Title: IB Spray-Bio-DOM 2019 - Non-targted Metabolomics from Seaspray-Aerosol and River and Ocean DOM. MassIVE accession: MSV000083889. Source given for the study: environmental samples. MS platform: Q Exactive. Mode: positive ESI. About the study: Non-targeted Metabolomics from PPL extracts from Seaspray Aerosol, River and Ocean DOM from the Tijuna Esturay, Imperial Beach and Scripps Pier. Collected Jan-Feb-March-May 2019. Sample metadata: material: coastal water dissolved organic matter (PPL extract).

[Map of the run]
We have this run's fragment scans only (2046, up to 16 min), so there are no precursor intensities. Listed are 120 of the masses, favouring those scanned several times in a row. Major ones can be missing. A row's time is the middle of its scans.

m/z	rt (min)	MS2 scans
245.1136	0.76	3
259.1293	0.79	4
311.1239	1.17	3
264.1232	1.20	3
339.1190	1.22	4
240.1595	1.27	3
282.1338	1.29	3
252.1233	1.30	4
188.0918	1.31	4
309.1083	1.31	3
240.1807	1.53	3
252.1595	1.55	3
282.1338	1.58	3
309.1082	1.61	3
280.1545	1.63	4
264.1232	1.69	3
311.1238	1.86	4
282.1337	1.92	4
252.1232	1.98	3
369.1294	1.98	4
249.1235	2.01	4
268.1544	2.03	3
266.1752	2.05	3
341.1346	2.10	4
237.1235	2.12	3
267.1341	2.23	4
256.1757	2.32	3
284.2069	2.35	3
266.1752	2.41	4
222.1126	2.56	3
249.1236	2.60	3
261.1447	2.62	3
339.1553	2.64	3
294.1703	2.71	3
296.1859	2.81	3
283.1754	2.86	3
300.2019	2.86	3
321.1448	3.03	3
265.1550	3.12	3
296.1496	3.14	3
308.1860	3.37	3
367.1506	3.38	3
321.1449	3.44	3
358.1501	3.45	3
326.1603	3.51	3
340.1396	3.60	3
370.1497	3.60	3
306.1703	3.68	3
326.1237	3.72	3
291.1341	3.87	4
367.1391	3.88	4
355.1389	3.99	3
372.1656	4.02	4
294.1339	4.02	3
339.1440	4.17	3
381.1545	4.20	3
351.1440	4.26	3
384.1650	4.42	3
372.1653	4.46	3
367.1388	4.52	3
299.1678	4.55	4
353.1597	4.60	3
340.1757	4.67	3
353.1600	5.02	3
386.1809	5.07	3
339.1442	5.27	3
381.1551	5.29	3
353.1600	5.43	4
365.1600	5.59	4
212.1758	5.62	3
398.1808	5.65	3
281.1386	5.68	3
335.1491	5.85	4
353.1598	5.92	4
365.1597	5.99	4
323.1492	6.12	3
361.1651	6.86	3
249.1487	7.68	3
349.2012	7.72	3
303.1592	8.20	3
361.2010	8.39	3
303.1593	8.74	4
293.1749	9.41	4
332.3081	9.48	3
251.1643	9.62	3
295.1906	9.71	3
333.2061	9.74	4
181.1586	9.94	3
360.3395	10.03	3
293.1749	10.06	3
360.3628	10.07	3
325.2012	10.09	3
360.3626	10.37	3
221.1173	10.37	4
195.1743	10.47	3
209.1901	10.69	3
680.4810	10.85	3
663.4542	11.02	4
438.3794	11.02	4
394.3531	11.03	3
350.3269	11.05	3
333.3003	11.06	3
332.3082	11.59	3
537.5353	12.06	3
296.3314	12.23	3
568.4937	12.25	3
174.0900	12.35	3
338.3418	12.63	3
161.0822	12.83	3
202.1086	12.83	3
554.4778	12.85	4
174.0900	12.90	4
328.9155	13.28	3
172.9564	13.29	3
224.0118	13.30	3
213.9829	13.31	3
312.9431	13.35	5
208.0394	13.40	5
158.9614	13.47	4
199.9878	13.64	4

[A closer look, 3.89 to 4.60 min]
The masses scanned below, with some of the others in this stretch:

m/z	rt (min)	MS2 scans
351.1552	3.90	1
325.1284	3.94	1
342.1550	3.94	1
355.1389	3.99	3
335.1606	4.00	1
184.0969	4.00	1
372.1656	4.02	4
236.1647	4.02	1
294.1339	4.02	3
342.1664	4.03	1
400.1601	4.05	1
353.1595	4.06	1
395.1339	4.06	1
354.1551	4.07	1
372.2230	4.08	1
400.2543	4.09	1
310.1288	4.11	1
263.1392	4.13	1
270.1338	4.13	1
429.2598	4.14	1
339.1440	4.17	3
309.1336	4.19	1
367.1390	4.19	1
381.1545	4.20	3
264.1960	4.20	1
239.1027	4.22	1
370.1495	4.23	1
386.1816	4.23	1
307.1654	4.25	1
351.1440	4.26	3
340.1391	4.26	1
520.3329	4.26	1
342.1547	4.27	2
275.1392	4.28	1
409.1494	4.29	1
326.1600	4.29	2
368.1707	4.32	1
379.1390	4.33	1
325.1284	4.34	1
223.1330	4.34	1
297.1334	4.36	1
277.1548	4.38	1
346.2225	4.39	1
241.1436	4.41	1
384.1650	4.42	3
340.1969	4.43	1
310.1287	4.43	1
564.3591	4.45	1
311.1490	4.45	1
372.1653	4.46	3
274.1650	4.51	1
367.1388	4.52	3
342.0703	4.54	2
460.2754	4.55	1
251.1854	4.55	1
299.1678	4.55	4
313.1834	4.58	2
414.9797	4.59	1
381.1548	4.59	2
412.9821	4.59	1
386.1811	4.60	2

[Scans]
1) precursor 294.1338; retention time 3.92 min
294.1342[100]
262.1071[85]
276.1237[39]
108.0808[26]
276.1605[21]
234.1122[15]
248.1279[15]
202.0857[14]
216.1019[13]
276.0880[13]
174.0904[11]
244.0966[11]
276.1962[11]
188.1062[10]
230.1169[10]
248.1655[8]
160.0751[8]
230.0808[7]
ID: Ion formula C15H20NO5+; adduct and structure open. (p = 1.00).
Fragment ions:
  294.1342 = precursor
  276.1237 = C15H18NO4+ loss of H2O
  262.1071 = C14H16NO4+ loss of CH4O
  248.1279 = C14H18NO3+ loss of CH2O2
  244.0966 = C14H14NO3+
  234.1122 = C13H16NO3+ loss of C2H4O2
  230.1169 = C14H16NO2+ loss of CH2O2 + H2O
  230.0808 = C13H12NO3+
  216.1019 = C13H14NO2+ loss of C2H6O3
  202.0857 = C12H12NO2+ loss of C3H8O3
  188.1062 = C12H14NO+
  160.0751 = C10H10NO+
  108.0808 = C7H10N+

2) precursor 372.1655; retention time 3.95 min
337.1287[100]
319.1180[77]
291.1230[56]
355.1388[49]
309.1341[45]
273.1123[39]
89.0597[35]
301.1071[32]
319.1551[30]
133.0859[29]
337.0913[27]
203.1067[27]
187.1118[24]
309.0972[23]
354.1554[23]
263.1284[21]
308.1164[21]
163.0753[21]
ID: Ion formula C17H26NO8+; adduct and structure open. (p = 1.00).
Fragment ions:
  355.1388 = C17H23O8+ loss of NH3
  354.1554 = C17H24NO7+ loss of H2O
  337.1287 = C17H21O7+ loss of H2O + NH3
  319.1180 = C17H19O6+ loss of 2 H2O + NH3
  309.1341 = C16H21O6+ loss of CH5NO2
  309.0972 = C15H17O7+
  301.1071 = C17H17O5+
  291.1230 = C16H19O5+
  273.1123 = C16H17O4+
  263.1284 = C15H19O4+
  203.1067 = C13H15O2+
  187.1118 = C13H15O+
  163.0753 = C10H11O2+
  89.0597 = C4H9O2+

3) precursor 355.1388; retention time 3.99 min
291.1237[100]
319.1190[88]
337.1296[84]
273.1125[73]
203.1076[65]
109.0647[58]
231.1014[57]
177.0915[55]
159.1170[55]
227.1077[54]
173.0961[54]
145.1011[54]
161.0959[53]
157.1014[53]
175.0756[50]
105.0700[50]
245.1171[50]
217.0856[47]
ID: Ion formula C17H23O8+; adduct and structure open. (p = 0.99).
Fragment ions:
  337.1296 = C17H21O7+ loss of H2O
  319.1190 = C17H19O6+ loss of 2 H2O
  291.1237 = C16H19O5+ loss of CH2O2 + H2O
  273.1125 = C16H17O4+
  245.1171 = C15H17O3+
  231.1014 = C14H15O3+
  227.1077 = C15H15O2+
  217.0856 = C13H13O3+
  203.1076 = C13H15O2+
  177.0915 = C11H13O2+
  175.0756 = C11H11O2+
  173.0961 = C12H13O+
  159.1170 = C12H15+
  157.1014 = C12H13+
  109.0647 = C7H9O+
  105.0700 = C8H9+

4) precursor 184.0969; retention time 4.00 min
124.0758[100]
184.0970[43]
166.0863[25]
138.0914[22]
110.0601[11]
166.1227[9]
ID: Ion formula C9H14NO3+; adduct and structure open. (p = 1.00).
Fragment ions:
  184.0970 = precursor
  166.0863 = C9H12NO2+ loss of H2O
  138.0914 = C8H12NO+ loss of CH2O2
  124.0758 = C7H10NO+ loss of C2H4O2
  110.0601 = C6H8NO+ loss of C3H6O2

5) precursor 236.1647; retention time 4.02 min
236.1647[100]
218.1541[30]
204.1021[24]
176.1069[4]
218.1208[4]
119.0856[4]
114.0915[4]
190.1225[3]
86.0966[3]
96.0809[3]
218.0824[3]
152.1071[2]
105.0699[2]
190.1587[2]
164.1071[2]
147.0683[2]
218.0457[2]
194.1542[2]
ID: Ion formula C14H22NO2+; adduct and structure open. (p = 1.00).
Fragment ions:
  236.1647 = precursor
  218.1541 = C14H20NO+ loss of H2O
  194.1542 = C12H20NO+ loss of C2H2O
  190.1587 = C13H20N+ loss of CH2O2
  190.1225 = C12H16NO+ loss of C2H6O
  176.1069 = C11H14NO+ loss of C3H8O
  164.1071 = C10H14NO+ loss of C4H8O
  152.1071 = C9H14NO+ loss of C5H8O
  119.0856 = C9H11+
  114.0915 = C6H12NO+
  105.0699 = C8H9+
  96.0809 = C6H10N+
  86.0966 = C5H12N+

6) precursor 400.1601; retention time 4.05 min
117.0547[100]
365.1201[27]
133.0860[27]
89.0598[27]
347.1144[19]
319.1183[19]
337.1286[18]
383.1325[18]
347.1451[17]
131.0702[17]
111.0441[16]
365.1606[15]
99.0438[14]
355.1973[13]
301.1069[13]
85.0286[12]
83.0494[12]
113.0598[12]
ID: Ion C18H26NO9+, likely [M+NH4]+ of C18H22O9; structure open. (p = 0.93).
Fragment ions:
  337.1286 = C17H21O7+ loss of CH5NO2
  319.1183 = C17H19O6+
  301.1069 = C17H17O5+
  131.0702 = C6H11O3+
  117.0547 = C5H9O3+
  113.0598 = C6H9O2+
  111.0441 = C6H7O2+
  99.0438 = C5H7O2+
  89.0598 = C4H9O2+
  85.0286 = C4H5O2+
  83.0494 = C5H7O+

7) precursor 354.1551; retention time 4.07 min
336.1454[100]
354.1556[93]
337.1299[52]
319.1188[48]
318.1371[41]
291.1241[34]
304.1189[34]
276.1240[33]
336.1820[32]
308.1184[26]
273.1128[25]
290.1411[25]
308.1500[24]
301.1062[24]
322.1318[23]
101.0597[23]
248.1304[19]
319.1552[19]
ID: Ion formula C17H24NO7+; adduct and structure open. (p = 0.91).
Fragment ions:
  354.1556 = precursor
  336.1454 = C17H22NO6+ loss of H2O
  319.1188 = C17H19O6+ loss of H2O + NH3
  308.1500 = C16H22NO5+ loss of CH2O2
  304.1189 = C16H18NO5+
  276.1240 = C15H18NO4+ loss of C2H6O3
  273.1128 = C16H17O4+
  101.0597 = C5H9O2+

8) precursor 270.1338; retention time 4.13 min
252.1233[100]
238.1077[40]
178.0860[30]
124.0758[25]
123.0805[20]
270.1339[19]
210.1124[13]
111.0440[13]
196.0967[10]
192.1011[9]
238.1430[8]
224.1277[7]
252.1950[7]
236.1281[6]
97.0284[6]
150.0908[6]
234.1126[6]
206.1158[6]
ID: Ion C13H20NO5+, likely [M+H]+ of C13H19NO5; structure open. (p = 0.85).
Fragment ions:
  270.1339 = precursor
  252.1233 = C13H18NO4+ loss of H2O
  238.1077 = C12H16NO4+ loss of CH4O
  234.1126 = C13H16NO3+ loss of 2 H2O
  224.1277 = C12H18NO3+ loss of CH2O2
  210.1124 = C11H16NO3+ loss of C2H4O2
  196.0967 = C10H14NO3+ loss of C3H6O2
  192.1011 = C11H14NO2+ loss of C2H6O3
  178.0860 = C10H12NO2+ loss of C3H8O3
  150.0908 = C9H12NO+
  124.0758 = C7H10NO+
  123.0805 = C8H11O+
  111.0440 = C6H7O2+
  97.0284 = C5H5O2+

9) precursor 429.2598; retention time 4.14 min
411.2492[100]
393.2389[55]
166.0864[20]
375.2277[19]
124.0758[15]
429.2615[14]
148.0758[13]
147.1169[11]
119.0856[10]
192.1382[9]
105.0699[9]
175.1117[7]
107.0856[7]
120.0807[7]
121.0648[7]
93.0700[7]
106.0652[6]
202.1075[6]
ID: Ion C21H37N2O7+, likely [M+H]+ of C21H36N2O7; structure open. (p = 0.98).
Fragment ions:
  429.2615 = precursor
  411.2492 = C21H35N2O6+ loss of H2O
  393.2389 = C21H33N2O5+ loss of 2 H2O
  375.2277 = C21H31N2O4+ loss of 3 H2O
  202.1075 = C9H16NO4+
  192.1382 = C12H18NO+
  175.1117 = C12H15O+
  166.0864 = C9H12NO2+
  148.0758 = C9H10NO+
  147.1169 = C11H15+
  124.0758 = C7H10NO+
  121.0648 = C8H9O+
  120.0807 = C8H10N+
  119.0856 = C9H11+
  107.0856 = C8H11+
  106.0652 = C7H8N+
  105.0699 = C8H9+
  93.0700 = C7H9+

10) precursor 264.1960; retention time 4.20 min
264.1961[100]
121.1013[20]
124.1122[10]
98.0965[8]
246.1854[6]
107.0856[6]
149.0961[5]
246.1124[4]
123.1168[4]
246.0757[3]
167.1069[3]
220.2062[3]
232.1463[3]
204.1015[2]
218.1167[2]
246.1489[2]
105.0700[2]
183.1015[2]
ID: Ion formula C16H26NO2+; adduct and structure open. (p = 1.00).
Fragment ions:
  264.1961 = precursor
  246.1854 = C16H24NO+ loss of H2O
  232.1463 = C15H20O2+•
  220.2062 = C15H26N+ loss of CO2
  167.1069 = C10H15O2+ loss of C6H11N
  149.0961 = C10H13O+
  124.1122 = C8H14N+
  123.1168 = C9H15+
  121.1013 = C9H13+
  107.0856 = C8H11+
  105.0700 = C8H9+
  98.0965 = C6H12N+

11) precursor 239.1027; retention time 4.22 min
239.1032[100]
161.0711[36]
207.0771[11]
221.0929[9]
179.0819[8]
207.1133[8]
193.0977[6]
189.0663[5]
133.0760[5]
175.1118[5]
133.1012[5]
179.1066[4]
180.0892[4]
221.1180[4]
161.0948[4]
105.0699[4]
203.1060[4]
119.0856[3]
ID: Ion formula C11H15N2O4+; adduct and structure open. (p = 1.00).
Fragment ions:
  239.1032 = precursor
  221.0929 = C11H13N2O3+ loss of H2O
  207.0771 = C10H11N2O3+ loss of CH4O
  193.0977 = C10H13N2O2+ loss of CH2O2
  189.0663 = C10H9N2O2+
  180.0892 = C9H12N2O2+•
  179.0819 = C9H11N2O2+ loss of C2H4O2
  161.0711 = C9H9N2O+ loss of C2H6O3
  133.0760 = C8H9N2+
  119.0856 = C9H11+
  105.0699 = C8H9+

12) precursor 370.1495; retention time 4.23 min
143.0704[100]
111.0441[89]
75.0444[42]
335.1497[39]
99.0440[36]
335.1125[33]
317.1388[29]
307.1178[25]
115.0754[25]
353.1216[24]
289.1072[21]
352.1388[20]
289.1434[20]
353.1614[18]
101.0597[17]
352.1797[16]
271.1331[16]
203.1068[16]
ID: Ion formula C17H24NO8+; adduct and structure open. (p = 0.99).
Fragment ions:
  352.1388 = C17H22NO7+ loss of H2O
  335.1125 = C17H19O7+ loss of H2O + NH3
  307.1178 = C16H19O6+ loss of CH5NO2
  289.1072 = C16H17O5+
  203.1068 = C13H15O2+
  143.0704 = C7H11O3+
  115.0754 = C6H11O2+
  111.0441 = C6H7O2+
  101.0597 = C5H9O2+
  99.0440 = C5H7O2+
  75.0444 = C3H7O2+

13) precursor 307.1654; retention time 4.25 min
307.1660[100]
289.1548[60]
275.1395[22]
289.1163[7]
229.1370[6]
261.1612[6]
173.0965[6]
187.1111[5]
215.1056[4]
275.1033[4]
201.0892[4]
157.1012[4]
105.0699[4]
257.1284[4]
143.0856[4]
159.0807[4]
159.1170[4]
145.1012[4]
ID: Ion C16H23N2O4+, likely [M+H]+ of C16H22N2O4; structure open. (p = 0.73).
Fragment ions:
  307.1660 = precursor
  289.1548 = C16H21N2O3+ loss of H2O
  275.1395 = C15H19N2O3+ loss of CH4O
  257.1284 = C15H17N2O2+
  187.1111 = C13H15O+
  173.0965 = C12H13O+
  159.1170 = C12H15+
  159.0807 = C11H11O+
  157.1012 = C12H13+
  143.0856 = C11H11+
  105.0699 = C8H9+

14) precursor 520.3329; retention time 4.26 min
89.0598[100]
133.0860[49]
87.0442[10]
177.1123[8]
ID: undecaethylene glycol, C22H46O12, [M+NH4]+, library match (level 2). SMILES OCCOCCOCCOCCOCCOCCOCCOCCOCCOCCOCCO. (Organic oxygen compounds > Organooxygen compounds).
Fragment ions:
  177.1123 = C8H17O4+ from *CCOCCOCCOCCO
  89.0598 = C4H9O2+ from *CCOCCO
  87.0442 = C4H7O2+

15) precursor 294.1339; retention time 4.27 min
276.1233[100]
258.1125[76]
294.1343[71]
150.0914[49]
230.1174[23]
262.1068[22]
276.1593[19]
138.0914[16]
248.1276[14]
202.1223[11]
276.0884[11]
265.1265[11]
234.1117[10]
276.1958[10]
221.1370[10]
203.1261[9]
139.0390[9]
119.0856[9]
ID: Ion C15H20NO5+, likely [M+H]+ of C15H19NO5; structure open. (p = 0.79).
Fragment ions:
  294.1343 = precursor
  276.1233 = C15H18NO4+ loss of H2O
  262.1068 = C14H16NO4+ loss of CH4O
  258.1125 = C15H16NO3+ loss of 2 H2O
  248.1276 = C14H18NO3+ loss of CH2O2
  234.1117 = C13H16NO3+ loss of C2H4O2
  230.1174 = C14H16NO2+ loss of CH2O2 + H2O
  202.1223 = C13H16NO+ loss of C2H4O4
  150.0914 = C9H12NO+
  139.0390 = C7H7O3+
  138.0914 = C8H12NO+
  119.0856 = C9H11+

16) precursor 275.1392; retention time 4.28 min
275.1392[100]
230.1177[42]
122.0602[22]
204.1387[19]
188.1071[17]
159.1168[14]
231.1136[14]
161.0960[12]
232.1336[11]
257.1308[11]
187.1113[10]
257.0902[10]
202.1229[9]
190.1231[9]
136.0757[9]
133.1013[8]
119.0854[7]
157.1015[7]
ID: Ion formula C15H19N2O3+; adduct and structure open. (p = 1.00).
Fragment ions:
  275.1392 = precursor
  232.1336 = C14H18NO2+ loss of HNCO
  231.1136 = C13H15N2O2+ loss of C2H4O
  230.1177 = C14H16NO2+ loss of CH3NO
  204.1387 = C13H18NO+ loss of C2HNO2
  202.1229 = C13H16NO+ loss of C2H3NO2
  190.1231 = C12H16NO+ loss of C3H3NO2
  188.1071 = C12H14NO+ loss of C3H5NO2
  187.1113 = C13H15O+ loss of C2H4N2O2
  159.1168 = C12H15+
  157.1015 = C12H13+
  136.0757 = C8H10NO+
  122.0602 = C7H8NO+
  119.0854 = C9H11+

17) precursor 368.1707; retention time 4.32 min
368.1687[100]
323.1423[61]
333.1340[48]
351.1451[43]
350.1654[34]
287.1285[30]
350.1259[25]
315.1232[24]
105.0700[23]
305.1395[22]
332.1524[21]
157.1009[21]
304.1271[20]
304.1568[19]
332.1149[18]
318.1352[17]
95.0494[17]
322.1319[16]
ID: Ion formula C18H26NO7+; adduct and structure open. (p = 0.96).
Fragment ions:
  368.1687 = precursor
  351.1451 = C18H23O7+ loss of NH3
  333.1340 = C18H21O6+ loss of H2O + NH3
  315.1232 = C18H19O5+ loss of 2 H2O + NH3
  305.1395 = C17H21O5+ loss of CH5NO2
  287.1285 = C17H19O4+
  157.1009 = C12H13+
  105.0700 = C8H9+
  95.0494 = C6H7O+

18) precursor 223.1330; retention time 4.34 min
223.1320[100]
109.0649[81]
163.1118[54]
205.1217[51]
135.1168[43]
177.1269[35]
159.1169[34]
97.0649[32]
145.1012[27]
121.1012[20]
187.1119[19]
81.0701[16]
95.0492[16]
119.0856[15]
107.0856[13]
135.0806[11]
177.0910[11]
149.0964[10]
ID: Ion formula C13H19O3+; adduct and structure open. (p = 1.00).
Fragment ions:
  223.1320 = precursor
  205.1217 = C13H17O2+ loss of H2O
  187.1119 = C13H15O+ loss of 2 H2O
  177.1269 = C12H17O+ loss of CH2O2
  177.0910 = C11H13O2+ loss of C2H6O
  163.1118 = C11H15O+ loss of C2H4O2
  159.1169 = C12H15+ loss of CH2O2 + H2O
  149.0964 = C10H13O+ loss of C3H6O2
  135.1168 = C10H15+ loss of C3H4O3
  121.1012 = C9H13+
  119.0856 = C9H11+
  109.0649 = C7H9O+
  107.0856 = C8H11+
  97.0649 = C6H9O+
  95.0492 = C6H7O+
  81.0701 = C6H9+

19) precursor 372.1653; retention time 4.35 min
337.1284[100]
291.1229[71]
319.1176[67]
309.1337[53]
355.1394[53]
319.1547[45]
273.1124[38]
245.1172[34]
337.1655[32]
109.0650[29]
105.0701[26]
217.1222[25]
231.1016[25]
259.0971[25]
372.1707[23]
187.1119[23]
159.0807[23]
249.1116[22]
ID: Ion C17H26NO8+, likely [M+NH4]+ of C17H22O8; structure open. (p = 0.97).
Fragment ions:
  355.1394 = C17H23O8+ loss of NH3
  337.1284 = C17H21O7+ loss of H2O + NH3
  319.1176 = C17H19O6+ loss of 2 H2O + NH3
  309.1337 = C16H21O6+ loss of CH5NO2
  291.1229 = C16H19O5+
  273.1124 = C16H17O4+
  259.0971 = C15H15O4+
  249.1116 = C14H17O4+
  245.1172 = C15H17O3+
  231.1016 = C14H15O3+
  217.1222 = C14H17O2+
  187.1119 = C13H15O+
  159.0807 = C11H11O+
  109.0650 = C7H9O+
  105.0701 = C8H9+

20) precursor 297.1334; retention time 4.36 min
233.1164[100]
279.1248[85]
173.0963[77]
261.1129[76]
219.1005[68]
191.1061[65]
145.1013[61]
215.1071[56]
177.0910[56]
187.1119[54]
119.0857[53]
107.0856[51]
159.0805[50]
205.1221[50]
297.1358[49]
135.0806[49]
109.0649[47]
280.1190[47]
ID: Ion C15H21O6+, likely [M+H]+ of C15H20O6; structure open. (p = 0.93).
Fragment ions:
  297.1358 = precursor
  261.1129 = C15H17O4+ loss of 2 H2O
  233.1164 = C14H17O3+ loss of CH2O2 + H2O
  215.1071 = C14H15O2+
  205.1221 = C13H17O2+ loss of C2H4O4
  191.1061 = C12H15O2+
  187.1119 = C13H15O+
  177.0910 = C11H13O2+
  173.0963 = C12H13O+
  159.0805 = C11H11O+
  119.0857 = C9H11+
  109.0649 = C7H9O+
  107.0856 = C8H11+

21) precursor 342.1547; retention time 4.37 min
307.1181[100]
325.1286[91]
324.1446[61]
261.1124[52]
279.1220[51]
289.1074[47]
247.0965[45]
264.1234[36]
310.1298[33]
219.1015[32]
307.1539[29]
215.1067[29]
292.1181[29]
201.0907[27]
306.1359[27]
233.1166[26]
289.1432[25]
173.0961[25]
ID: Ion formula C16H24NO7+; adduct and structure open. (p = 1.00).
Fragment ions:
  325.1286 = C16H21O7+ loss of NH3
  324.1446 = C16H22NO6+ loss of H2O
  310.1298 = C15H20NO6+ loss of CH4O
  307.1181 = C16H19O6+ loss of H2O + NH3
  292.1181 = C15H18NO5+
  289.1074 = C16H17O5+ loss of 2 H2O + NH3
  279.1220 = C15H19O5+ loss of CH5NO2
  264.1234 = C14H18NO4+ loss of C2H6O3
  261.1124 = C15H17O4+
  247.0965 = C14H15O4+
  233.1166 = C14H17O3+
  219.1015 = C13H15O3+
  215.1067 = C14H15O2+
  201.0907 = C13H13O2+
  173.0961 = C12H13O+

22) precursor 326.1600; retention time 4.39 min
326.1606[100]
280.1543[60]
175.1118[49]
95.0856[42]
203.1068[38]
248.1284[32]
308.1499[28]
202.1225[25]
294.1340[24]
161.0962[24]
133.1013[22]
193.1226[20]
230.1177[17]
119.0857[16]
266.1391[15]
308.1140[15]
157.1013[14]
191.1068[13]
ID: Level 3: related to the [M+H]+ ion of 3-Pyrrolidineacetic acid, 2-carboxy-4-[(1Z,3E,5R)-5-carboxy-1-methyl-1,3-hexadien-1-yl]-, (2S,3S,4S)-, CC(=CC=CC(C)C(=O)O)C1CNC(C(=O)O)C1CC(=O)O, with +CH2 (+14.0157 Da). (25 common, 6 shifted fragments) Formula C16H23NO6, [M+H]+. The formula is firmer than the structure.
Fragment ions:
  326.1606 = precursor
  308.1499 = C16H22NO5+ loss of H2O
  294.1340 = C15H20NO5+ loss of CH4O
  280.1543 = C15H22NO4+ loss of CH2O2
  266.1391 = C14H20NO4+ loss of C2H4O2
  248.1284 = C14H18NO3+ loss of C2H6O3
  230.1177 = C14H16NO2+
  203.1068 = C13H15O2+
  202.1225 = C13H16NO+
  193.1226 = C12H17O2+
  191.1068 = C12H15O2+
  175.1118 = C12H15O+
  157.1013 = C12H13+
  119.0857 = C9H11+
  95.0856 = C7H11+

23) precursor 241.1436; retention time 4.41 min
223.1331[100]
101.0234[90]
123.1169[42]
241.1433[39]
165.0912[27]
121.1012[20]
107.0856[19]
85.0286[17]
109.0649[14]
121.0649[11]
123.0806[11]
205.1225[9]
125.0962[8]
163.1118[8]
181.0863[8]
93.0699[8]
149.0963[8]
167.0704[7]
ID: Ion C13H21O4+, likely [M+H]+ of C13H20O4; structure open. (p = 0.95).
Fragment ions:
  241.1433 = precursor
  223.1331 = C13H19O3+ loss of H2O
  205.1225 = C13H17O2+ loss of 2 H2O
  181.0863 = C10H13O3+ loss of C3H8O
  167.0704 = C9H11O3+ loss of C4H10O
  165.0912 = C10H13O2+ loss of C3H8O2
  163.1118 = C11H15O+ loss of C2H6O3
  149.0963 = C10H13O+ loss of C3H8O3
  125.0962 = C8H13O+
  123.1169 = C9H15+
  123.0806 = C8H11O+
  121.1012 = C9H13+
  121.0649 = C8H9O+
  109.0649 = C7H9O+
  107.0856 = C8H11+
  101.0234 = C4H5O3+
  93.0699 = C7H9+
  85.0286 = C4H5O2+

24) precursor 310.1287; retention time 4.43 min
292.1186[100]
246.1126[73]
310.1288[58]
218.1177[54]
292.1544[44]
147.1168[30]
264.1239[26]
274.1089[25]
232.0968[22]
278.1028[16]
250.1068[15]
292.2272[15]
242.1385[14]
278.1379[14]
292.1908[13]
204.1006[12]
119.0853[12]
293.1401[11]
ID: Ion formula C15H20NO6+; adduct and structure open. (p = 1.00).
Fragment ions:
  310.1288 = precursor
  292.1186 = C15H18NO5+ loss of H2O
  278.1028 = C14H16NO5+ loss of CH4O
  264.1239 = C14H18NO4+ loss of CH2O2
  250.1068 = C13H16NO4+ loss of C2H4O2
  246.1126 = C14H16NO3+ loss of CH2O2 + H2O
  232.0968 = C13H14NO3+ loss of C2H6O3
  218.1177 = C13H16NO2+ loss of C2H4O4
  147.1168 = C11H15+
  119.0853 = C9H11+

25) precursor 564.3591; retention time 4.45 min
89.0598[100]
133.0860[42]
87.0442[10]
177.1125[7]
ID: C24H50O13, seen as [M+NH4]+; assigned to dodecaethylene glycol, OCCOCCOCCOCCOCCOCCOCCOCCOCCOCCOCCOCCO. (p = 0.97). Class: Organooxygen compounds.
Fragment ions:
  177.1125 = C8H17O4+ from *CCOCCOCCOCCO
  89.0598 = C4H9O2+ from *CCOCCO
  87.0442 = C4H7O2+
Possible structures for C24H50O13 [M+NH4]+ (probability):
  dodecaethylene glycol, OCCOCCOCCOCCOCCOCCOCCOCCOCCOCCOCCOCCO (97%)
  other (3%)

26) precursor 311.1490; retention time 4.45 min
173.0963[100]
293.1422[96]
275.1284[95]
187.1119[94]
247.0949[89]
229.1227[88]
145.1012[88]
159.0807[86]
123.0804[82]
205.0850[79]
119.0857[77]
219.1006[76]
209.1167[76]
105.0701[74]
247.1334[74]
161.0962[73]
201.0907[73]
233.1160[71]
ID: Ion C16H23O6+, likely [M+H]+ of C16H22O6; structure open. (p = 0.92).
Fragment ions:
  275.1284 = C16H19O4+ loss of 2 H2O
  247.1334 = C15H19O3+ loss of CH2O2 + H2O
  229.1227 = C15H17O2+
  209.1167 = C12H17O3+
  201.0907 = C13H13O2+
  187.1119 = C13H15O+
  173.0963 = C12H13O+
  159.0807 = C11H11O+
  123.0804 = C8H11O+
  119.0857 = C9H11+
  105.0701 = C8H9+
Possible structures for C16H22O6 [M+H]+ (probability):
  CC1CCC2C(C3CO3)C(=O)OC3OC4(C)CCC1C32OO4 (19%)
  other (81%)

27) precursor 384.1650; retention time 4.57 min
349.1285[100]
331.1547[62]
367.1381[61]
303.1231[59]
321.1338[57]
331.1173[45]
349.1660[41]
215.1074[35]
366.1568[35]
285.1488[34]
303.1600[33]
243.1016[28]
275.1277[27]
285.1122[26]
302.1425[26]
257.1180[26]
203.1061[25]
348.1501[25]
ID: Ion formula C18H26NO8+; adduct and structure open. (p = 1.00).
Fragment ions:
  367.1381 = C18H23O8+ loss of NH3
  349.1285 = C18H21O7+ loss of H2O + NH3
  331.1173 = C18H19O6+ loss of 2 H2O + NH3
  321.1338 = C17H21O6+ loss of CH5NO2
  303.1231 = C17H19O5+
  285.1122 = C17H17O4+
  275.1277 = C16H19O4+
  257.1180 = C16H17O3+
  243.1016 = C15H15O3+
  215.1074 = C14H15O2+
  203.1061 = C13H15O2+

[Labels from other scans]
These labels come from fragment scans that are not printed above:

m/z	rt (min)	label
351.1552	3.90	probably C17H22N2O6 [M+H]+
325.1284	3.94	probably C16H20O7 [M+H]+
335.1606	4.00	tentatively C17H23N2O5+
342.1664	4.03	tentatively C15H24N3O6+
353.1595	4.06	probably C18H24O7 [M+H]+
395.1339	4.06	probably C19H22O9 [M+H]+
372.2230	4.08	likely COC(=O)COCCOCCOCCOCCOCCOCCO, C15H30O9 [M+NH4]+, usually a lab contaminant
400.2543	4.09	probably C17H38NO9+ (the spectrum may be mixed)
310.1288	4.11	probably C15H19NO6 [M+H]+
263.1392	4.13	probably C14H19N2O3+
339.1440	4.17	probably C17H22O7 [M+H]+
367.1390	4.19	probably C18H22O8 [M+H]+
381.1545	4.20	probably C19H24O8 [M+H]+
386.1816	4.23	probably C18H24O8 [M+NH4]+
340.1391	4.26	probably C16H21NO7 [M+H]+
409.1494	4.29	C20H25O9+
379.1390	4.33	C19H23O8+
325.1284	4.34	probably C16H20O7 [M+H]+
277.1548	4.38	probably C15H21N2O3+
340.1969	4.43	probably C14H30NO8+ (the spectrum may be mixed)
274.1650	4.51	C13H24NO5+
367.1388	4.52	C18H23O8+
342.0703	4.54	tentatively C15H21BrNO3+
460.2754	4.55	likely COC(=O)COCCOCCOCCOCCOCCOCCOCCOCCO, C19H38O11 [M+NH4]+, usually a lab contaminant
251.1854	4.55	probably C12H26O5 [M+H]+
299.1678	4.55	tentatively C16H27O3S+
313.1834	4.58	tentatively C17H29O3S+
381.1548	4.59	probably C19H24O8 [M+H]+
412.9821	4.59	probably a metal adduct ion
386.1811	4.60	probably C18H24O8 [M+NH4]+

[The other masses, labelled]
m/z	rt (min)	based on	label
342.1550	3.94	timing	probably [M+NH4]+ of the molecule that gives 325.1284 (C16H20O7)
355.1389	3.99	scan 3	C17H23O8+
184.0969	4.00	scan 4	C9H14NO3+
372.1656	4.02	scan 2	C17H26NO8+
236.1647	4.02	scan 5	C14H22NO2+
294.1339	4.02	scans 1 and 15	probably C15H19NO5 [M+H]+
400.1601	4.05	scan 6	probably C18H22O9 [M+NH4]+
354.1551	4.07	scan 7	C17H24NO7+
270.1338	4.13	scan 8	probably C13H19NO5 [M+H]+
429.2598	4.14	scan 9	probably C21H36N2O7 [M+H]+
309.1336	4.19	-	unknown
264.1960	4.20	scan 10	C16H26NO2+
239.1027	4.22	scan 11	C11H15N2O4+
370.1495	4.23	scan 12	C17H24NO8+
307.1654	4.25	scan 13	probably C16H22N2O4 [M+H]+
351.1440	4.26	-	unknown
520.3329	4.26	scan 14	putatively undecaethylene glycol, C22H46O12 [M+NH4]+, usually a lab contaminant
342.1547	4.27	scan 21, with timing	probably [M+NH4]+ of the molecule that gives 325.1284 (C16H20O7)
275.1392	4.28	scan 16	C15H19N2O3+
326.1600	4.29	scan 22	probably C16H23NO6 [M+H]+
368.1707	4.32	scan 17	C18H26NO7+
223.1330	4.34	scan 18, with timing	probably [M+H-H2O]+ of the molecule that gives 241.1436 (C13H20O4)
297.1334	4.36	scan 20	probably C15H20O6 [M+H]+
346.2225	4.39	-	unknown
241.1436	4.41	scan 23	probably C13H20O4 [M+H]+
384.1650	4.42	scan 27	C18H26NO8+
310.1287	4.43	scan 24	C15H20NO6+
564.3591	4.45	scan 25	dodecaethylene glycol, C24H50O13 [M+NH4]+, usually a lab contaminant
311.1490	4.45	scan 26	probably C16H22O6 [M+H]+
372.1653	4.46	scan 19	probably C17H22O8 [M+NH4]+
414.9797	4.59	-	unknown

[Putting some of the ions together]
- At 3.94 min, 2 masses probably come from one molecule, C16H20O7: 325.1284 [M+H]+ and 342.1550 [M+NH4]+.
- At 4.34 min, 2 masses probably come from one molecule, C16H20O7: 325.1284 [M+H]+ and 342.1547 [M+NH4]+.
- At 4.41 min, 2 masses probably come from one molecule, C13H20O4: 241.1436 [M+H]+ and 223.1330 [M+H-H2O]+.